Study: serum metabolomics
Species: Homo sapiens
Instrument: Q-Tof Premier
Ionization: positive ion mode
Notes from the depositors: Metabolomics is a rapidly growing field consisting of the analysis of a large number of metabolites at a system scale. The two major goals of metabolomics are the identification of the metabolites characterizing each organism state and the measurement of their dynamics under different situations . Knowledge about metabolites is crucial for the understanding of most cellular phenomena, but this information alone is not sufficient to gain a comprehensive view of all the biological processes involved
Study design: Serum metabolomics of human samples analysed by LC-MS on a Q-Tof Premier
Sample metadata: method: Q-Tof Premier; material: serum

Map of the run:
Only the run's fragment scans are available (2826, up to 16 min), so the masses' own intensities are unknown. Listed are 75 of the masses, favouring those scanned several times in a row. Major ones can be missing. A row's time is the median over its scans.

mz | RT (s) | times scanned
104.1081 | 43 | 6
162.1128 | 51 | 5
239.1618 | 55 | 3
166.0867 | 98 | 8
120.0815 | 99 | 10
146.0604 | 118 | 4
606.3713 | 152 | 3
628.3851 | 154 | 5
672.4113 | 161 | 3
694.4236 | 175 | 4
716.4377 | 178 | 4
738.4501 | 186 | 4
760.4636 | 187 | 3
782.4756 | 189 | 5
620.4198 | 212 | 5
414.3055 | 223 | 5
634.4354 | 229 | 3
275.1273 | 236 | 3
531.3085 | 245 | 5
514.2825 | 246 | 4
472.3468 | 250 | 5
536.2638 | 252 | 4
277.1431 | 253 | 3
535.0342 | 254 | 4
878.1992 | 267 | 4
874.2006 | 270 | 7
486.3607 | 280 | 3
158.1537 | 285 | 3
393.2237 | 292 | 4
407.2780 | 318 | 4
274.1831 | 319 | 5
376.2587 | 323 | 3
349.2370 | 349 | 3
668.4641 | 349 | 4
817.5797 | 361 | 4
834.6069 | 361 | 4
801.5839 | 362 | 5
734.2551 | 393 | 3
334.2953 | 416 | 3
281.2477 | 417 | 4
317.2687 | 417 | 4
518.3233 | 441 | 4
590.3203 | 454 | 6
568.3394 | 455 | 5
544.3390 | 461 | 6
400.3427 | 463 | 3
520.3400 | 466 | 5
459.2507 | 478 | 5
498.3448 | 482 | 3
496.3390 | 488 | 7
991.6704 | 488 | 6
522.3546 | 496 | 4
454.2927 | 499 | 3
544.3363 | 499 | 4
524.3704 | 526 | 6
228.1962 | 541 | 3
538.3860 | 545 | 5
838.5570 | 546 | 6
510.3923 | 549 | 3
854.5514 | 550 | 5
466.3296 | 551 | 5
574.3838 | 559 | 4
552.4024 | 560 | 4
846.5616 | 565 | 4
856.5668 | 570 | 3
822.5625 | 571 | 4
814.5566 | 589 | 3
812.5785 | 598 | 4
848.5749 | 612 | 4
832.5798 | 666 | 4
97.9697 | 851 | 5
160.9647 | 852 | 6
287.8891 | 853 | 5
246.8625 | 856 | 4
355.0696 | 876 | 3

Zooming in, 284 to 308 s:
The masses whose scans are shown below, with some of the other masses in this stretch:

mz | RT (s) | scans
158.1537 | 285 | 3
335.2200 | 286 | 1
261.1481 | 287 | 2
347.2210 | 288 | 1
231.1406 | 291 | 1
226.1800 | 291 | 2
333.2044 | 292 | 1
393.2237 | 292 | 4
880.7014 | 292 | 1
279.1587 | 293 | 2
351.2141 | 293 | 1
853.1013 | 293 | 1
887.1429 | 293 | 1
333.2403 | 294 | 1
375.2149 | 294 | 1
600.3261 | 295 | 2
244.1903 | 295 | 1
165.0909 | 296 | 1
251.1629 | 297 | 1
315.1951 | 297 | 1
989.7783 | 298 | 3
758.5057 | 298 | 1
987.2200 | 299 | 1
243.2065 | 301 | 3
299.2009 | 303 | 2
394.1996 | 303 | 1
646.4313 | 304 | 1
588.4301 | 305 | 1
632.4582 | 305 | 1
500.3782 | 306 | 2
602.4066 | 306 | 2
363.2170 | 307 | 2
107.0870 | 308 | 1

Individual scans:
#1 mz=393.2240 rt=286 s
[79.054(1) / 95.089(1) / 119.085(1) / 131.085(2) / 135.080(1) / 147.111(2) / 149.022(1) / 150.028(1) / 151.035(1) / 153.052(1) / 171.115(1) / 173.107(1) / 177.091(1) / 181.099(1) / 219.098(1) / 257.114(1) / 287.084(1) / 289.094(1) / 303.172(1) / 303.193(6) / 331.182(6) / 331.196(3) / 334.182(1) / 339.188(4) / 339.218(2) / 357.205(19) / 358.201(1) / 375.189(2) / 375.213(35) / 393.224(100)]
Tentatively TXB2, CCCCCC(O)C=CC1OC(O)CC(O)C1CC=CCCCC(=O)O (C20H34O6, [M+Na]+).
Candidates for C20H34O6 [M+Na]+, with the chance of each: TXB2, CCCCCC(O)C=CC1OC(O)CC(O)C1CC=CCCCC(=O)O (0.51); 6-keto-PGF1a, CCCCCC(O)C=CC1C(O)CC(O)C1CC(=O)CCCCC(=O)O (0.08); none of these (0.41)
Assigned peaks: m/z 131.085 C10H11+; m/z 135.080 C9H11O+; m/z 303.193 C17H28NaO3+; m/z 375.213 C20H32NaO5+; m/z 393.224 precursor

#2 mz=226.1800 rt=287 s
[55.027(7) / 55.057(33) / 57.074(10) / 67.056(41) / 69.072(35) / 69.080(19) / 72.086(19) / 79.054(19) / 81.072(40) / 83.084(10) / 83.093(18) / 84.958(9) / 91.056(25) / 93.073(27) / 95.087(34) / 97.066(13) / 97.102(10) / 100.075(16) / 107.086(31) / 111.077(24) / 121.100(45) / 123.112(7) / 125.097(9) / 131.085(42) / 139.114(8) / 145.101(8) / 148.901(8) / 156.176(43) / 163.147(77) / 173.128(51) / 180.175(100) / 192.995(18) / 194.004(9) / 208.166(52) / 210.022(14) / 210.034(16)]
Composition C13H24NO2+; not identified further.

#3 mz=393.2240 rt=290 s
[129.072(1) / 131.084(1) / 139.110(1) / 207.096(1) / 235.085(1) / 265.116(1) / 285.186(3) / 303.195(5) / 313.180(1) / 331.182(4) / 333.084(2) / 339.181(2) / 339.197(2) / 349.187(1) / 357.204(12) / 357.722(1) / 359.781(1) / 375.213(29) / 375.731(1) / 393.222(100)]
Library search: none. Ranked ion formulas (unconfirmed): C20H34NaO6+, score 0.41. Precursor loses H2O to 375.213, 2 H2O to 357.204.

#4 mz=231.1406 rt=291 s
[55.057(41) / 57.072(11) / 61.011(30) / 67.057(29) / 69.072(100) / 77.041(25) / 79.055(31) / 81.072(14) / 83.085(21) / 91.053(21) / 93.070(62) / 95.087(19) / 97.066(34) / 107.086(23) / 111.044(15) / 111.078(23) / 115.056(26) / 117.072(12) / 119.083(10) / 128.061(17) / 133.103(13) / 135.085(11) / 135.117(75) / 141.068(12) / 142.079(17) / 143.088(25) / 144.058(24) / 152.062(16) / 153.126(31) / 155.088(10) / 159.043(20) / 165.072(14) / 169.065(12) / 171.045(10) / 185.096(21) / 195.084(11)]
Composition C12H23O2S+; not identified further. Another ion of the same compound would help confirm this. Some main peaks are unassigned, so the spectrum may be mixed.

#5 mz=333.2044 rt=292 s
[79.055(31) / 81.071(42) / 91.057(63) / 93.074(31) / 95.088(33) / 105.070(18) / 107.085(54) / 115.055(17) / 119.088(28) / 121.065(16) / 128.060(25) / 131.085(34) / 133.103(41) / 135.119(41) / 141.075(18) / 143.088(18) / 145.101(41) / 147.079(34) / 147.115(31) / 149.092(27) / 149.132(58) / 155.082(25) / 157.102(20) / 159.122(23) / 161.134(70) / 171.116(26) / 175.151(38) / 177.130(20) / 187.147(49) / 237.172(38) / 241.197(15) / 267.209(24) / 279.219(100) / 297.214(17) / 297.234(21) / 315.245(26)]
Likely formula C20H28O4 ([M+H]+, ion C20H29O4+).

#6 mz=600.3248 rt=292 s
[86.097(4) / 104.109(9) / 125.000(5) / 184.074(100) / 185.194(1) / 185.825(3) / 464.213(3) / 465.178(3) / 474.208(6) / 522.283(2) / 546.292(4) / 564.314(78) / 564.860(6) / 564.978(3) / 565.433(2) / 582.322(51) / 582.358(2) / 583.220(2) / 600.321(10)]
Likely the lipid LPC 22:6;O2 (C30H50NO9P, [M+H]+).
Assigned peaks: m/z 125.000 C2H6O4P+; m/z 184.074 C5H15NO4P+; m/z 564.314 C30H47NO7P+; m/z 582.322 C30H49NO8P+

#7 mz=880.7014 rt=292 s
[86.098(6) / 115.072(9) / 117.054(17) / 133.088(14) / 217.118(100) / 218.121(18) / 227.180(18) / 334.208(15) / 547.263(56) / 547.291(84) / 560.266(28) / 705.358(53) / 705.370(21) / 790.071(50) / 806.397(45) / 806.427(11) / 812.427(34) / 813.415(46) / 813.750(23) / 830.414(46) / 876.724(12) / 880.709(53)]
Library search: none. No confident formula. Low-mass fragments fit 117.054 C5H9O3+, 86.098 C5H12N+.

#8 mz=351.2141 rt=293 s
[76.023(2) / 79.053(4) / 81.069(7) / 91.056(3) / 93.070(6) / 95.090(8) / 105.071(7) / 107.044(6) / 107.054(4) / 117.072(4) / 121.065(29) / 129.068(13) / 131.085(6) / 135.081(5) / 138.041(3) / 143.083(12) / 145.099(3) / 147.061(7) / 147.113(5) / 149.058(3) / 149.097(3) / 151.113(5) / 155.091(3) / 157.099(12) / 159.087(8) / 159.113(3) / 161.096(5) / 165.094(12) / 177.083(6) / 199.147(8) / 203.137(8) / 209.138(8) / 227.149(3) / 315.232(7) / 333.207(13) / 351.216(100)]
Composition C20H31O5+; not identified further.

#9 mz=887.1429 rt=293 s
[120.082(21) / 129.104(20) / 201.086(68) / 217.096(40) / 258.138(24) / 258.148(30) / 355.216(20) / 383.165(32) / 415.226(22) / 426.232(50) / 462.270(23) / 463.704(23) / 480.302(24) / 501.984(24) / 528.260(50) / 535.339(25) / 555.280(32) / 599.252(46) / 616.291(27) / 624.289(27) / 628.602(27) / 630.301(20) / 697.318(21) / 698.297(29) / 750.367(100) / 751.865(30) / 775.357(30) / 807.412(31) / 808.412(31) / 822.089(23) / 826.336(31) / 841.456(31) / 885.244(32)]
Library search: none. No confident formula. Low-mass fragments fit 129.104 C6H13N2O+, 120.082 C8H10N+.

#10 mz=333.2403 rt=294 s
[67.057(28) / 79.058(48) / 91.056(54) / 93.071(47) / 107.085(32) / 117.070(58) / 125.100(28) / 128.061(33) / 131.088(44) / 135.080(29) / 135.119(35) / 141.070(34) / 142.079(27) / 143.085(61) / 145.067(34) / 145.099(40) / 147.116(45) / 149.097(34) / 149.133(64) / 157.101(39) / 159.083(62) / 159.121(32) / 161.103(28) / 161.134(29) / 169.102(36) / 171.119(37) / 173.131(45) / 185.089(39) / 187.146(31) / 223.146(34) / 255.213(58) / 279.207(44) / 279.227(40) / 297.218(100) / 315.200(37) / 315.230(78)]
Composition C21H33O3+; not identified further.

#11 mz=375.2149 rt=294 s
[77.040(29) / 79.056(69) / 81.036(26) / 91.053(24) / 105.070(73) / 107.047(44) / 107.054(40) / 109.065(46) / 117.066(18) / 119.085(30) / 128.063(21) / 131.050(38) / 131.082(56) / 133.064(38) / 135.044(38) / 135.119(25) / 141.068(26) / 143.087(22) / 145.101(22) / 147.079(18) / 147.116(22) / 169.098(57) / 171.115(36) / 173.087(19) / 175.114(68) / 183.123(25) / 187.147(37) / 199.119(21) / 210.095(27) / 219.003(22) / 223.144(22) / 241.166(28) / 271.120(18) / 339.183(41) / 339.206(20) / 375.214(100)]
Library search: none. No confident formula. Low-mass fragments fit 143.087 C11H11+, 79.056 C6H7+, 77.040 C6H5+.

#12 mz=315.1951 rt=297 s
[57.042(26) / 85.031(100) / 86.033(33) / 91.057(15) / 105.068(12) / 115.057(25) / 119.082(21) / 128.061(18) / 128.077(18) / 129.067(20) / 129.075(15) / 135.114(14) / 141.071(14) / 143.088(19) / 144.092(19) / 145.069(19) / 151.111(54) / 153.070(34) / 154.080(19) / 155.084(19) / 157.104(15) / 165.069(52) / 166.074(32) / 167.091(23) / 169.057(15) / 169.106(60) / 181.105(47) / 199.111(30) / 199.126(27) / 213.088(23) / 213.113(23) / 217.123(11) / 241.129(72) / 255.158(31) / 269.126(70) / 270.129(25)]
Ion formula probably C20H27O3+. Some main peaks are unassigned, so the spectrum may be mixed.

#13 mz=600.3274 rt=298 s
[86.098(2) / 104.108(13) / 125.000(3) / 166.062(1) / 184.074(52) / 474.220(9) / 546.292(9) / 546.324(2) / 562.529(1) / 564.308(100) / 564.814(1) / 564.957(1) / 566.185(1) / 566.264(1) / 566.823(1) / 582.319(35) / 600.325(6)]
Likely the lipid PC 22:5;O (C30H50NO9P, [M+H]+).
Assigned peaks: m/z 104.108 C5H14NO+; m/z 184.074 C5H15NO4P+; m/z 564.308 C30H47NO7P+; m/z 582.319 C30H49NO8P+

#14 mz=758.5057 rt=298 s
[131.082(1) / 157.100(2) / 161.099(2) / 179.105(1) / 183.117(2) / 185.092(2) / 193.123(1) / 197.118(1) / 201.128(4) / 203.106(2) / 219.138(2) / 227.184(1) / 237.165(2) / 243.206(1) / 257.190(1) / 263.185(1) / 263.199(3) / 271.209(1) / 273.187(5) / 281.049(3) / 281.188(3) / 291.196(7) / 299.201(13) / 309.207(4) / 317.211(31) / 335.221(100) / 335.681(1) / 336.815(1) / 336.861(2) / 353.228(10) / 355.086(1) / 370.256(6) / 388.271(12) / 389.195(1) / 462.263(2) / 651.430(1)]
Ion formula probably C40H72NO12+. Another ion of the same compound would help confirm this.
Assigned peaks: m/z 273.187 C18H25O2+; m/z 291.196 C18H27O3+; m/z 299.201 C20H27O2+; m/z 317.211 C20H29O3+; m/z 335.221 C20H31O4+; m/z 353.228 C27H29+; m/z 370.256 C27H32N+; m/z 388.271 C20H38NO6+

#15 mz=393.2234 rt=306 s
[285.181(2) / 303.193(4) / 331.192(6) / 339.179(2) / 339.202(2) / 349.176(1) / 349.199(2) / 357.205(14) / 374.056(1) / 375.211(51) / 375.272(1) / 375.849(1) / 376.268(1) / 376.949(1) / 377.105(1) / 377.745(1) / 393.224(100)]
Composition C20H34NaO6+; not identified further. A better scan would help confirm this.

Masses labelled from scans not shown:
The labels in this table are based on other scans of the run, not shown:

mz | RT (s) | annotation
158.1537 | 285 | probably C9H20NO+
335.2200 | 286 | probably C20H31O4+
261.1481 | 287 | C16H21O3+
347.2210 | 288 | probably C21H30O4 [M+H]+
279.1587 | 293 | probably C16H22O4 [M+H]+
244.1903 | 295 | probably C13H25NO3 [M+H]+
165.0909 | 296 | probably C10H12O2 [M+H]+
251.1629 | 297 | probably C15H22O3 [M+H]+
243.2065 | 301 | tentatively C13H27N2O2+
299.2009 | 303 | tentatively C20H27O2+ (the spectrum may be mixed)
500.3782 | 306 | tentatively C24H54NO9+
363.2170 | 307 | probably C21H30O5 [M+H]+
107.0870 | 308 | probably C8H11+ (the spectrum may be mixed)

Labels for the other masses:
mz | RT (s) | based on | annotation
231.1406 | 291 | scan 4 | probably C12H23O2S+ (the spectrum may be mixed)
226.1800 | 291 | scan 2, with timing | probably [M+H-H2O]+ of the molecule that gives 244.1903 (C13H25NO3)
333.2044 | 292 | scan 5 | probably C20H28O4 [M+H]+
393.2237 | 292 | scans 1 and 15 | tentatively TXB2, C20H34O6 [M+Na]+
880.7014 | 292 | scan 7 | unknown
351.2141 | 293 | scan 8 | probably C20H31O5+
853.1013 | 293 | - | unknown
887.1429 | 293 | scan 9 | unknown
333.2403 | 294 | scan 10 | probably C21H33O3+
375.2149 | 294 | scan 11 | unknown
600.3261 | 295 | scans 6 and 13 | likely LPC 22:6;O2, C30H50NO9P [M+H]+
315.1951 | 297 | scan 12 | tentatively C20H27O3+ (the spectrum may be mixed)
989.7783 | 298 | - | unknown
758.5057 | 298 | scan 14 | tentatively C40H72NO12+
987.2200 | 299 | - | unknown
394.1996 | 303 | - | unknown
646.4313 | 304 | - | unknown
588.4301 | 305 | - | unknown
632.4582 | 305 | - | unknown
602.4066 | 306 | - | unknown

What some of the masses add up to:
- At 295 s, 2 masses probably come from one molecule, C13H25NO3: 244.1903 [M+H]+ and 226.1800 [M+H-H2O]+.